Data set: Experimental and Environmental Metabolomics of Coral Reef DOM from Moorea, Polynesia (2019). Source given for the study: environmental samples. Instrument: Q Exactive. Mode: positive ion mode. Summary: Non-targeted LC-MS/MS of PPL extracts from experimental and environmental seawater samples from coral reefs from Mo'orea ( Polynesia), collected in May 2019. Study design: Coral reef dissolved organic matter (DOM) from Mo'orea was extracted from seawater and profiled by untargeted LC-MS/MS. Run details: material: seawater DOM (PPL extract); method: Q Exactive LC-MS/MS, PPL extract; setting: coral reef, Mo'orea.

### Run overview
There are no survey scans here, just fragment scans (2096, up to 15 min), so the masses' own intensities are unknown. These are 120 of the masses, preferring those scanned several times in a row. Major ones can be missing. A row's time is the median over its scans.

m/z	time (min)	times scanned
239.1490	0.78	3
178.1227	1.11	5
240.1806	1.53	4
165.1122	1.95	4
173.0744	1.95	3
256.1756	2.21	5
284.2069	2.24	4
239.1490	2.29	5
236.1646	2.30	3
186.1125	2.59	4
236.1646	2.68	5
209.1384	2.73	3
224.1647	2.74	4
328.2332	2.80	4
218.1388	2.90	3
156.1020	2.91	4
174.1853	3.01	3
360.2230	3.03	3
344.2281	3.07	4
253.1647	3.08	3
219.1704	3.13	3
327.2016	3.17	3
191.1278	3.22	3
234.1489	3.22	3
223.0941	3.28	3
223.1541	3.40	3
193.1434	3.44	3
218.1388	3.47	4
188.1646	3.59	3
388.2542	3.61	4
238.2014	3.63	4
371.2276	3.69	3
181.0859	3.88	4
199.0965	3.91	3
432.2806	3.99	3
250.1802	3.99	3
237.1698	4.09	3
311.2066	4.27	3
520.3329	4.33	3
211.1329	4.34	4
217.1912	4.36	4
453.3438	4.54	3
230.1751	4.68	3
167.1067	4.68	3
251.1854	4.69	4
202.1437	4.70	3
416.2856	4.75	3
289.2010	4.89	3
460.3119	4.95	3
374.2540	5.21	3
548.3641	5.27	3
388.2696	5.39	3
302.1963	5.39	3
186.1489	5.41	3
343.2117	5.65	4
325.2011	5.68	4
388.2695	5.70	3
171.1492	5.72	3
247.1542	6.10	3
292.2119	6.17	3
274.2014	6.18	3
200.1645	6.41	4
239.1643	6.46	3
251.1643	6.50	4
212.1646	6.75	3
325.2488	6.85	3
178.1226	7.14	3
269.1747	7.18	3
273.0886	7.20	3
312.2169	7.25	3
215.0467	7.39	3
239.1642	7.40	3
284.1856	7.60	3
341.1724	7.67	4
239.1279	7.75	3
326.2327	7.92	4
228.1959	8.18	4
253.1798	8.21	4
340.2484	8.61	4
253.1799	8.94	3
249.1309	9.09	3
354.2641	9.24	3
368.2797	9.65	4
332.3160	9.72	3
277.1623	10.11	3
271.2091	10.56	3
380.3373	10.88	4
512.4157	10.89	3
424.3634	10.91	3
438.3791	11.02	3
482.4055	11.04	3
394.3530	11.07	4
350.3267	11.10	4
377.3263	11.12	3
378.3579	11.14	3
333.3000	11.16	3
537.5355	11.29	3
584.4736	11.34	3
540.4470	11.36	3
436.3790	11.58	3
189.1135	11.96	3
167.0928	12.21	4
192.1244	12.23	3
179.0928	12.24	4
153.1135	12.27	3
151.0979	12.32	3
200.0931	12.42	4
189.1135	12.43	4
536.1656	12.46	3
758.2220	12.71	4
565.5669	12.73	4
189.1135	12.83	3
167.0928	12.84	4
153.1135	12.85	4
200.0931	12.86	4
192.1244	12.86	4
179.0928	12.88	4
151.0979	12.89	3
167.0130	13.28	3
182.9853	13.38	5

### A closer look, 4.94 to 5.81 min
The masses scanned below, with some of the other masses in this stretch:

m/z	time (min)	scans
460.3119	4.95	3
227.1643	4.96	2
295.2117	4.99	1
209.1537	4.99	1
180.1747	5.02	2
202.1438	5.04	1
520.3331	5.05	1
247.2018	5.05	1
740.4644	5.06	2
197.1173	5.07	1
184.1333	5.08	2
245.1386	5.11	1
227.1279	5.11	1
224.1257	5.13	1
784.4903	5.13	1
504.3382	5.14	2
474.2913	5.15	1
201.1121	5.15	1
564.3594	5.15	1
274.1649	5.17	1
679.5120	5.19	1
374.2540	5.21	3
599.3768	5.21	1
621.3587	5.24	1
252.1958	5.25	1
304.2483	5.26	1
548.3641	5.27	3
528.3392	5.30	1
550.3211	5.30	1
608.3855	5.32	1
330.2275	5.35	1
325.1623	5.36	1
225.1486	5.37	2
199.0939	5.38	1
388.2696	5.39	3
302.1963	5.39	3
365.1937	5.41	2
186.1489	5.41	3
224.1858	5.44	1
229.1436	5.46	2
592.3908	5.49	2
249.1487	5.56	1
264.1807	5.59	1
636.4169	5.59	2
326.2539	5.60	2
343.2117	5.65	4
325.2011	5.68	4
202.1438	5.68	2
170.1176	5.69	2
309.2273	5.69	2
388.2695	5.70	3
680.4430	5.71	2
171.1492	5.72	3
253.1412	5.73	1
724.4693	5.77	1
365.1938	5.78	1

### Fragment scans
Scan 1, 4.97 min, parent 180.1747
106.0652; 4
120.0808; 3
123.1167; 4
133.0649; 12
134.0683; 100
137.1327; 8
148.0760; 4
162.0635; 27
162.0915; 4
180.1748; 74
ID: Ion formula probably C12H22N+. Much of the strong signal is not assigned to this ion.

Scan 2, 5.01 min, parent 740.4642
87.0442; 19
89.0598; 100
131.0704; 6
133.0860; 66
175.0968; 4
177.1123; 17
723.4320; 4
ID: [M+NH4]+ of C32H66O17, probably HO-PEG16-OH, OCCOCCOCCOCCOCCOCCOCCOCCOCCOCCOCCOCCOCCOCCOCCOCCO. (p = 0.84).
Annotated peaks:
m/z 177.1123 C8H17O4+
m/z 133.0860 C6H13O3+
m/z 131.0704 C6H11O3+
m/z 89.0598 C4H9O2+
m/z 87.0442 C4H7O2+
Ranked candidates for C32H66O17 [M+NH4]+:
0.84 HO-PEG16-OH, OCCOCCOCCOCCOCCOCCOCCOCCOCCOCCOCCOCCOCCOCCOCCOCCO
0.16 something else

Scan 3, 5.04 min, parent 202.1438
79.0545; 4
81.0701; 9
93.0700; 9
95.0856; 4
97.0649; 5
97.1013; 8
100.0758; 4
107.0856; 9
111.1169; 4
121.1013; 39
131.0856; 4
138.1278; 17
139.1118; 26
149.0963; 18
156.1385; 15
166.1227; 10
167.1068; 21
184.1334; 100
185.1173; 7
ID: Tentatively 10-amino-10-oxodecanoic acid, NC(=O)CCCCCCCCC(=O)O (C10H19NO3, [M+H]+). (p = 0.62). Class: Fatty Acyls.
Annotated peaks:
m/z 185.1173 C10H17O3+ (NH3 lost)
m/z 184.1334 C10H18NO2+ (H2O lost)
m/z 167.1068 C10H15O2+ (H2O + NH3 lost)
m/z 166.1227 C10H16NO+ (2 H2O lost)
m/z 156.1385 C9H18NO+ (CH2O2 lost)
m/z 149.0963 C10H13O+ (2 H2O + NH3 lost)
m/z 139.1118 C9H15O+ (CH5NO2 lost)
m/z 138.1278 C9H16N+ (CH2O2 + H2O lost)
m/z 131.0856 C10H11+
m/z 121.1013 C9H13+
m/z 107.0856 C8H11+
m/z 97.1013 C7H13+
m/z 97.0649 C6H9O+
m/z 93.0700 C7H9+
m/z 81.0701 C6H9+
Ranked candidates for C10H19NO3 [M+H]+:
0.62 10-amino-10-oxodecanoic acid, NC(=O)CCCCCCCCC(=O)O
0.08 8-amino-3,6-dimethyl-8-oxooctanoic acid, CC(CCC(C)CC(=O)O)CC(N)=O
0.30 something else

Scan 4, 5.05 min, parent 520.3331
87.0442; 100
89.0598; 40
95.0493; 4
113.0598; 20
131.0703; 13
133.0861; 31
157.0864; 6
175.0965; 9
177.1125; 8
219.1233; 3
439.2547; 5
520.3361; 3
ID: [M+NH4]+ of C22H46O12, probably undecaethylene glycol, OCCOCCOCCOCCOCCOCCOCCOCCOCCOCCOCCO. (p = 0.71).
Annotated peaks:
m/z 520.3361 C22H50NO12+ precursor
m/z 439.2547 C20H39O10+
m/z 177.1125 C8H17O4+
m/z 175.0965 C8H15O4+
m/z 157.0864 C8H13O3+
m/z 133.0861 C6H13O3+
m/z 131.0703 C6H11O3+
m/z 113.0598 C6H9O2+
m/z 95.0493 C6H7O+
m/z 89.0598 C4H9O2+
m/z 87.0442 C4H7O2+
Ranked candidates for C22H46O12 [M+NH4]+:
0.71 undecaethylene glycol, OCCOCCOCCOCCOCCOCCOCCOCCOCCOCCOCCO
0.29 something else

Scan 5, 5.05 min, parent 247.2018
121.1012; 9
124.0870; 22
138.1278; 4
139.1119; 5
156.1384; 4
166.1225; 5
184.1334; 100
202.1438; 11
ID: Ion formula C12H27N2O3+; adduct and structure open. (p = 0.98).
Annotated peaks:
m/z 202.1438 C10H20NO3+ (C2H7N lost)
m/z 184.1334 C10H18NO2+
m/z 166.1225 C10H16NO+
m/z 156.1384 C9H18NO+ (C3H9NO2 lost)
m/z 139.1119 C9H15O+
m/z 138.1278 C9H16N+
m/z 121.1012 C9H13+

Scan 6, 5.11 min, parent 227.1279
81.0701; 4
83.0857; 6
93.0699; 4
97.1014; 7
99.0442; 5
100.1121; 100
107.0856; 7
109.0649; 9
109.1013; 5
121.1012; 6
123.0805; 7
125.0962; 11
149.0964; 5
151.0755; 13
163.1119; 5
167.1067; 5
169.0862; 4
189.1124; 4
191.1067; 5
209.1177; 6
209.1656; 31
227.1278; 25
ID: C12H19O4+; most likely C12H18O4 as [M+H]+. No structure assigned. Much of the strong signal is not assigned to this ion.

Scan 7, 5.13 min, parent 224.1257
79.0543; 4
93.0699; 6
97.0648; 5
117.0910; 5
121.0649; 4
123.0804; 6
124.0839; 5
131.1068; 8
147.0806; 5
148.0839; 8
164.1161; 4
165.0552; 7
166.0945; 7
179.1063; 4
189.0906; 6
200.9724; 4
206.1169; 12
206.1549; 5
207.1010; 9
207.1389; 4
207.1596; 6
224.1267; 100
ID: Ion formula C10H19NNaO3+; adduct and structure open. This ion alone may not settle the call.

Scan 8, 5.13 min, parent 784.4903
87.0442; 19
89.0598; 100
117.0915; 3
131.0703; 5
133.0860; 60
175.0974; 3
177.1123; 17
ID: [M+NH4]+ of C34H70O18, probably HO-PEG17-OH, OCCOCCOCCOCCOCCOCCOCCOCCOCCOCCOCCOCCOCCOCCOCCOCCOCCO. (p = 0.87). Class: Organooxygen compounds.
Annotated peaks:
m/z 177.1123 C8H17O4+
m/z 133.0860 C6H13O3+
m/z 131.0703 C6H11O3+
m/z 89.0598 C4H9O2+
m/z 87.0442 C4H7O2+
Ranked candidates for C34H70O18 [M+NH4]+:
0.87 HO-PEG17-OH, OCCOCCOCCOCCOCCOCCOCCOCCOCCOCCOCCOCCOCCOCCOCCOCCOCCO
0.13 something else

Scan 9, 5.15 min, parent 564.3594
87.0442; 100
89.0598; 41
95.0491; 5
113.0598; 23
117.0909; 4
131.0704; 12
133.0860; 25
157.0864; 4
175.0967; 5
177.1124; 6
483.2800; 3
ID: [M+NH4]+ of C24H50O13, probably dodecaethylene glycol, OCCOCCOCCOCCOCCOCCOCCOCCOCCOCCOCCOCCO. (p = 0.86).
Annotated peaks:
m/z 177.1124 C8H17O4+
m/z 175.0967 C8H15O4+
m/z 133.0860 C6H13O3+
m/z 131.0704 C6H11O3+
m/z 117.0909 C6H13O2+
m/z 113.0598 C6H9O2+
m/z 95.0491 C6H7O+
m/z 89.0598 C4H9O2+
m/z 87.0442 C4H7O2+
Ranked candidates for C24H50O13 [M+NH4]+:
0.86 dodecaethylene glycol, OCCOCCOCCOCCOCCOCCOCCOCCOCCOCCOCCOCCO
0.14 something else

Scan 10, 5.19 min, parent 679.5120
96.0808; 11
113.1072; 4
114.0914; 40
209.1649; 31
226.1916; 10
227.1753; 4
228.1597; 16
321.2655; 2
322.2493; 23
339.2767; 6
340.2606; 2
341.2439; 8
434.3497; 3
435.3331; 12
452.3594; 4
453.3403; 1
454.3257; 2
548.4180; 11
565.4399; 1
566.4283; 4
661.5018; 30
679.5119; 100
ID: Ion formula probably C36H67N6O6+. (p = 0.81).
Annotated peaks:
m/z 679.5119 C36H67N6O6+ precursor
m/z 661.5018 C36H65N6O5+ (H2O lost)
m/z 566.4283 C30H56N5O5+
m/z 548.4180 C30H54N5O4+
m/z 452.3594 C24H46N5O3+
m/z 435.3331 C24H43N4O3+
m/z 434.3497 C24H44N5O2+
m/z 341.2439 C18H33N2O4+
m/z 340.2606 C18H34N3O3+
m/z 322.2493 C18H32N3O2+
m/z 321.2655 C18H33N4O+
m/z 228.1597 C12H22NO3+
m/z 227.1753 C12H23N2O2+
m/z 226.1916 C12H24N3O+
m/z 209.1649 C12H21N2O+
m/z 114.0914 C6H12NO+
m/z 113.1072 C6H13N2+
m/z 96.0808 C6H10N+

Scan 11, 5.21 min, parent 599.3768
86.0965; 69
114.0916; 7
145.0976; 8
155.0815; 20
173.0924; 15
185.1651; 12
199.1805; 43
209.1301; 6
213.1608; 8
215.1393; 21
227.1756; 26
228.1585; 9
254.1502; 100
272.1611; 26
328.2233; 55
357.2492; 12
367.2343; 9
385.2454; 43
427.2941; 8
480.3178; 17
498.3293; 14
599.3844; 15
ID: C28H51N6O8+; most likely C28H50N6O8 as [M+H]+. No structure assigned. (p = 0.84).
Annotated peaks:
m/z 498.3293 C24H44N5O6+
m/z 480.3178 C24H42N5O5+
m/z 385.2454 C18H33N4O5+
m/z 367.2343 C18H31N4O4+
m/z 357.2492 C17H33N4O4+
m/z 328.2233 C16H30N3O4+
m/z 272.1611 C12H22N3O4+
m/z 254.1502 C12H20N3O3+
m/z 227.1756 C12H23N2O2+
m/z 215.1393 C10H19N2O3+
m/z 213.1608 C11H21N2O2+
m/z 199.1805 C11H23N2O+
m/z 185.1651 C10H21N2O+
m/z 173.0924 C7H13N2O3+
m/z 155.0815 C7H11N2O2+
m/z 145.0976 C6H13N2O2+
m/z 114.0916 C6H12NO+
m/z 86.0965 C5H12N+

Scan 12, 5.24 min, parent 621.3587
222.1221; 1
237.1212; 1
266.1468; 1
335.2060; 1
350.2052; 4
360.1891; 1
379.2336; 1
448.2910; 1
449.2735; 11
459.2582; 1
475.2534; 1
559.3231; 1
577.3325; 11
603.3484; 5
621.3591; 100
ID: Comes out with scan 11, and together they fit one molecule, C28H50N6O8, as [M+H]+ there and [M+Na]+ here. So this ion is probably C28H50N6NaO8+.
Annotated peaks:
m/z 621.3591 C28H50N6NaO8+ precursor
m/z 603.3484 C28H48N6NaO7+ (H2O lost)
m/z 577.3325 C26H46N6NaO7+ (C2H4O lost)
m/z 475.2534 C22H36N4NaO6+
m/z 459.2582 C22H36N4NaO5+
m/z 449.2735 C21H38N4NaO5+
m/z 350.2052 C16H29N3NaO4+
m/z 237.1212 C10H18N2NaO3+
m/z 222.1221 C9H17N3NaO2+

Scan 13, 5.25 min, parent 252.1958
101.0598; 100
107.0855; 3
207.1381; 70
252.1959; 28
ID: Ion formula probably C15H26NO2+. (p = 0.83).
Annotated peaks:
m/z 252.1959 C15H26NO2+ precursor
m/z 207.1381 C13H19O2+ (C2H7N lost)
m/z 101.0598 C5H9O2+

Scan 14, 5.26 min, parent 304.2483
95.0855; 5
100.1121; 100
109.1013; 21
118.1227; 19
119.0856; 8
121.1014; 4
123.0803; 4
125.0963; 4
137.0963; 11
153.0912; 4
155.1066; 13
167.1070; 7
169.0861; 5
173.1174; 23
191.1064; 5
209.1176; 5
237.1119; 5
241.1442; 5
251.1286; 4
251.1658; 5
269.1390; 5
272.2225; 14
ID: Ion formula probably C16H34NO4+. (p = 0.57).
Annotated peaks:
m/z 272.2225 C15H30NO3+ (CH4O lost)
m/z 173.1174 C9H17O3+
m/z 167.1070 C10H15O2+
m/z 155.1066 C9H15O2+
m/z 153.0912 C9H13O2+
m/z 137.0963 C9H13O+
m/z 123.0803 C8H11O+
m/z 121.1014 C9H13+
m/z 119.0856 C9H11+
m/z 118.1227 C6H16NO+
m/z 109.1013 C8H13+
m/z 100.1121 C6H14N+
m/z 95.0855 C7H11+

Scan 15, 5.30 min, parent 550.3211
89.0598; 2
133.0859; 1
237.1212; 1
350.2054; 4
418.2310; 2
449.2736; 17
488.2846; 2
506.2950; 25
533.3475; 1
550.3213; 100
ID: C25H45N5NaO7+; most likely C25H45N5O7 as [M+Na]+. No structure assigned. (p = 0.98).
Annotated peaks:
m/z 550.3213 C25H45N5NaO7+ precursor
m/z 506.2950 C23H41N5NaO6+ (C2H4O lost)
m/z 488.2846 C23H39N5NaO5+ (C2H6O2 lost)
m/z 449.2736 C21H38N4NaO5+
m/z 350.2054 C16H29N3NaO4+
m/z 237.1212 C10H18N2NaO3+

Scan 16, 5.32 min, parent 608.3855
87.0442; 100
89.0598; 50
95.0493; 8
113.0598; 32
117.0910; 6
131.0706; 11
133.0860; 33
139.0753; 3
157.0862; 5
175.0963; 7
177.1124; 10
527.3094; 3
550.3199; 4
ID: [M+NH4]+ of C26H54O14, probably HO-PEG13-OH, OCCOCCOCCOCCOCCOCCOCCOCCOCCOCCOCCOCCOCCO. (p = 0.79).
Annotated peaks:
m/z 177.1124 C8H17O4+
m/z 175.0963 C8H15O4+
m/z 157.0862 C8H13O3+
m/z 133.0860 C6H13O3+
m/z 131.0706 C6H11O3+
m/z 117.0910 C6H13O2+
m/z 113.0598 C6H9O2+
m/z 95.0493 C6H7O+
m/z 89.0598 C4H9O2+
m/z 87.0442 C4H7O2+
Ranked candidates for C26H54O14 [M+NH4]+:
0.79 HO-PEG13-OH, OCCOCCOCCOCCOCCOCCOCCOCCOCCOCCOCCOCCOCCO
0.21 something else

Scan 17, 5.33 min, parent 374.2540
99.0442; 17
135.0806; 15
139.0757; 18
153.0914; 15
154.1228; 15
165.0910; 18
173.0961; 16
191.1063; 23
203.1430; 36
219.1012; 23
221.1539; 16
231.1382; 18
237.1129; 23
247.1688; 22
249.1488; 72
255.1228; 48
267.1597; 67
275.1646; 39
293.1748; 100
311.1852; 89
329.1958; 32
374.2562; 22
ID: Probably not a sample metabolite as such: calcium adduct ion, CaC14H39N4O3Na+. (p = 0.64)

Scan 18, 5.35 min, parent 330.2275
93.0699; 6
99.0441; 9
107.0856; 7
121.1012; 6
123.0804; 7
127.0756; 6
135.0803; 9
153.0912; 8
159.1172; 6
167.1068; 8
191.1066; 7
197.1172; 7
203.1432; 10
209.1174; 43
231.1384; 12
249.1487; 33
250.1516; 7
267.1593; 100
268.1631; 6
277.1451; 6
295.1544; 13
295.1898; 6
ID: [M+NH4]+ of C17H28O5; a weak lead is Arteether, CCOC1OC2OC3(C)CCC4C(C)CCC(C1C)C24OO3 or something close to it. (p = 0.58).
Annotated peaks:
m/z 295.1898 C17H27O4+ (H2O + NH3 lost)
m/z 267.1593 C15H23O4+
m/z 249.1487 C15H21O3+
m/z 231.1384 C15H19O2+
m/z 203.1432 C14H19O+
m/z 197.1172 C11H17O3+
m/z 167.1068 C10H15O2+
m/z 159.1172 C12H15+
m/z 153.0912 C9H13O2+
m/z 135.0803 C9H11O+
m/z 127.0756 C7H11O2+
m/z 123.0804 C8H11O+
m/z 121.1012 C9H13+
m/z 107.0856 C8H11+
m/z 99.0441 C5H7O2+
m/z 93.0699 C7H9+
Ranked candidates for C17H28O5 [M+NH4]+:
0.19 Arteether, CCOC1OC2OC3(C)CCC4C(C)CCC(C1C)C24OO3
0.81 something else

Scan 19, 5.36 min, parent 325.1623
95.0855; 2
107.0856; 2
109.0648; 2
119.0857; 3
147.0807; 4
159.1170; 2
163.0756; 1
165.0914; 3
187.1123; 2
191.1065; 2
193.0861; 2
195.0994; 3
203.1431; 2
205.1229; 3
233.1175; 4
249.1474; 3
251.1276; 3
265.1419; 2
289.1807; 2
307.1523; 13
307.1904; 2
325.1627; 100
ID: Ion formula probably C15H26NaO6+. (p = 0.80).
Annotated peaks:
m/z 325.1627 C15H26NaO6+ precursor
m/z 307.1523 C15H24NaO5+ (H2O lost)
m/z 265.1419 C13H22NaO4+ (C2H4O2 lost)
m/z 251.1276 C14H19O4+
m/z 233.1175 C14H17O3+
m/z 205.1229 C13H17O2+
m/z 203.1431 C14H19O+
m/z 195.0994 C9H16NaO3+
m/z 191.1065 C12H15O2+
m/z 187.1123 C13H15O+
m/z 165.0914 C10H13O2+
m/z 163.0756 C10H11O2+
m/z 159.1170 C12H15+
m/z 147.0807 C10H11O+
m/z 119.0857 C9H11+
m/z 109.0648 C7H9O+
m/z 107.0856 C8H11+
m/z 95.0855 C7H11+

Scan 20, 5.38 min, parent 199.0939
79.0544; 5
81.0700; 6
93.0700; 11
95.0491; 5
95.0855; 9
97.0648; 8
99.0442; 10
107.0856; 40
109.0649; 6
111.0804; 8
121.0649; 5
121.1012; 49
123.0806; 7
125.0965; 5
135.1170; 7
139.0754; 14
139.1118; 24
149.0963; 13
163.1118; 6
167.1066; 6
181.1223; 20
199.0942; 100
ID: Ion formula probably C8H16NaO4+.

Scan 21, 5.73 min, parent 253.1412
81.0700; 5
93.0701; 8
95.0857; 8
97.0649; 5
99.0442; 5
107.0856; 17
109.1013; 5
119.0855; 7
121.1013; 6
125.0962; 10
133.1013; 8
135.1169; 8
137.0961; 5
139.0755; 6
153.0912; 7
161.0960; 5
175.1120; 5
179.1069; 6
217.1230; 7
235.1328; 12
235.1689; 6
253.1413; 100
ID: Ion formula probably C12H22NaO4+. This spectrum alone may not be enough to confirm it. (p = 0.74).
Annotated peaks:
m/z 253.1413 C12H22NaO4+ precursor
m/z 179.1069 C11H15O2+
m/z 175.1120 C12H15O+
m/z 161.0960 C11H13O+
m/z 153.0912 C9H13O2+
m/z 139.0755 C8H11O2+
m/z 137.0961 C9H13O+
m/z 135.1169 C10H15+
m/z 133.1013 C10H13+
m/z 125.0962 C8H13O+
m/z 121.1013 C9H13+
m/z 119.0855 C9H11+
m/z 109.1013 C8H13+
m/z 107.0856 C8H11+
m/z 99.0442 C5H7O2+
m/z 97.0649 C6H9O+
m/z 95.0857 C7H11+
m/z 93.0701 C7H9+
m/z 81.0700 C6H9+

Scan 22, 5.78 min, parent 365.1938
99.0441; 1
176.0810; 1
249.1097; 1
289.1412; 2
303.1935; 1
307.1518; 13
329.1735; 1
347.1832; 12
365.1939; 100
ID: C18H30NaO6+; most likely C18H30O6 as [M+Na]+. No structure assigned. (p = 0.98).
Annotated peaks:
m/z 365.1939 C18H30NaO6+ precursor
m/z 347.1832 C18H28NaO5+ (H2O lost)
m/z 307.1518 C15H24NaO5+ (C3H6O lost)
m/z 303.1935 C17H28NaO3+ (CH2O3 lost)
m/z 289.1412 C15H22NaO4+ (C3H8O2 lost)
m/z 249.1097 C12H18NaO4+
m/z 99.0441 C5H7O2+
Ranked candidates for C18H30O6 [M+Na]+:
0.06 2,3-Dinor-TXB2 (LMFA03030003), CCCCCC(O)C=CC1OC(O)CC(O)C1CC=CCC(=O)O
0.05 2,3-Dinor-6-keto-prostaglandin F1 a, CCCCCC(O)C=CC1C(O)CC(O)C1CC(=O)CCC(=O)O
0.89 something else

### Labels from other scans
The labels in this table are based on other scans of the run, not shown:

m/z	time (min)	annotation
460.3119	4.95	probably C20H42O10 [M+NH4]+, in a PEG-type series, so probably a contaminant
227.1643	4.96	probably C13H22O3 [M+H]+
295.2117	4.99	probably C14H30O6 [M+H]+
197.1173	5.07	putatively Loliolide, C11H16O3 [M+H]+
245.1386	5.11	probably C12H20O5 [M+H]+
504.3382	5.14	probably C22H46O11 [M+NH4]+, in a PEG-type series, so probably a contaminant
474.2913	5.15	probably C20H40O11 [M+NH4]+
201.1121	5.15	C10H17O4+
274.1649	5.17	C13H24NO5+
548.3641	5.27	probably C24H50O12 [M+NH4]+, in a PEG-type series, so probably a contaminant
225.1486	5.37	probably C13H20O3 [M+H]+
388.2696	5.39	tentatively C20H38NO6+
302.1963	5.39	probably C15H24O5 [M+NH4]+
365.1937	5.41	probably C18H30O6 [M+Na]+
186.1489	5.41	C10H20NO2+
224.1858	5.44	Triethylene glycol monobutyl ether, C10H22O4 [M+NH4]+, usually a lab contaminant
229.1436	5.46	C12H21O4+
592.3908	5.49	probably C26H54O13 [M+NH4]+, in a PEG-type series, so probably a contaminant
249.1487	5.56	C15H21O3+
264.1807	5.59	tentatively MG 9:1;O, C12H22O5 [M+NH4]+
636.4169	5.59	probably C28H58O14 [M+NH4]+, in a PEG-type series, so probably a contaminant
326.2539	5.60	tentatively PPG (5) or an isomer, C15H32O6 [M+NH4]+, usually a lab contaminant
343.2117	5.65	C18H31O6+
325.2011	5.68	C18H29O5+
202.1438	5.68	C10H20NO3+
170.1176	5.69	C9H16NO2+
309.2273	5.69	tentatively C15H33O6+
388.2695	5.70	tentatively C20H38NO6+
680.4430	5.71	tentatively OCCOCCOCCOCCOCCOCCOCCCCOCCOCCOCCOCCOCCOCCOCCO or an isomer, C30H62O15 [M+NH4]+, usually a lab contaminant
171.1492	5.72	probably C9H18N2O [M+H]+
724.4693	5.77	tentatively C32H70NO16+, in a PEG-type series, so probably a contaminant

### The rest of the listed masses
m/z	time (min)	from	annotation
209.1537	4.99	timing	probably [M+H-H2O]+ of the molecule that gives 227.1643 (C13H22O3)
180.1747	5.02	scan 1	tentatively C12H22N+ (the spectrum may be mixed)
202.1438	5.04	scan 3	tentatively 10-amino-10-oxodecanoic acid, C10H19NO3 [M+H]+
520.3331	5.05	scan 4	likely undecaethylene glycol, C22H46O12 [M+NH4]+, usually a lab contaminant
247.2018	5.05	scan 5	C12H27N2O3+
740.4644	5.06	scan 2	likely HO-PEG16-OH, C32H66O17 [M+NH4]+, usually a lab contaminant
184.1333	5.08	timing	probably [M+H-H2O]+ of the molecule that gives 202.1438 (tentatively 10-amino-10-oxodecanoic acid)
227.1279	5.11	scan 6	probably C12H18O4 [M+H]+ (the spectrum may be mixed)
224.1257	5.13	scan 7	probably C10H19NNaO3+
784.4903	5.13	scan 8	likely HO-PEG17-OH, C34H70O18 [M+NH4]+, usually a lab contaminant
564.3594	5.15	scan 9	likely dodecaethylene glycol, C24H50O13 [M+NH4]+, usually a lab contaminant
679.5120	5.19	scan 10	tentatively C36H67N6O6+
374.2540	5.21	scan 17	probably a calcium adduct ion
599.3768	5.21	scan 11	probably C28H50N6O8 [M+H]+
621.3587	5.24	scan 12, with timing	probably [M+Na]+ of the molecule that gives 599.3768 (C28H50N6O8)
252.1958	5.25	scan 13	tentatively C15H26NO2+
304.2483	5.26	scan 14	tentatively C16H34NO4+
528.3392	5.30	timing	probably [M+H]+ of the molecule that gives 550.3211 (C25H45N5O7)
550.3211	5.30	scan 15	probably C25H45N5O7 [M+Na]+
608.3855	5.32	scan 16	likely HO-PEG13-OH, C26H54O14 [M+NH4]+, usually a lab contaminant
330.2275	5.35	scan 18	tentatively Arteether or an isomer, C17H28O5 [M+NH4]+
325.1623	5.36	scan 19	tentatively C15H26NaO6+
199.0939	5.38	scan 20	tentatively C8H16NaO4+
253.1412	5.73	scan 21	tentatively C12H22NaO4+
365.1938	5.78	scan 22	probably C18H30O6 [M+Na]+

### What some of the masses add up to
- At 4.96 min, 2 masses probably come from one molecule, C13H22O3: 227.1643 [M+H]+ and 209.1537 [M+H-H2O]+.
- At 5.04 min, 2 masses probably come from one molecule, tentatively 10-amino-10-oxodecanoic acid (C10H19NO3): 202.1438 [M+H]+ and 184.1333 [M+H-H2O]+.
- At 5.21 min, 2 masses probably come from one molecule, C28H50N6O8: 599.3768 [M+H]+ and 621.3587 [M+Na]+.
- At 5.30 min, 2 masses probably come from one molecule, C25H45N5O7: 550.3211 [M+Na]+ and 528.3392 [M+H]+.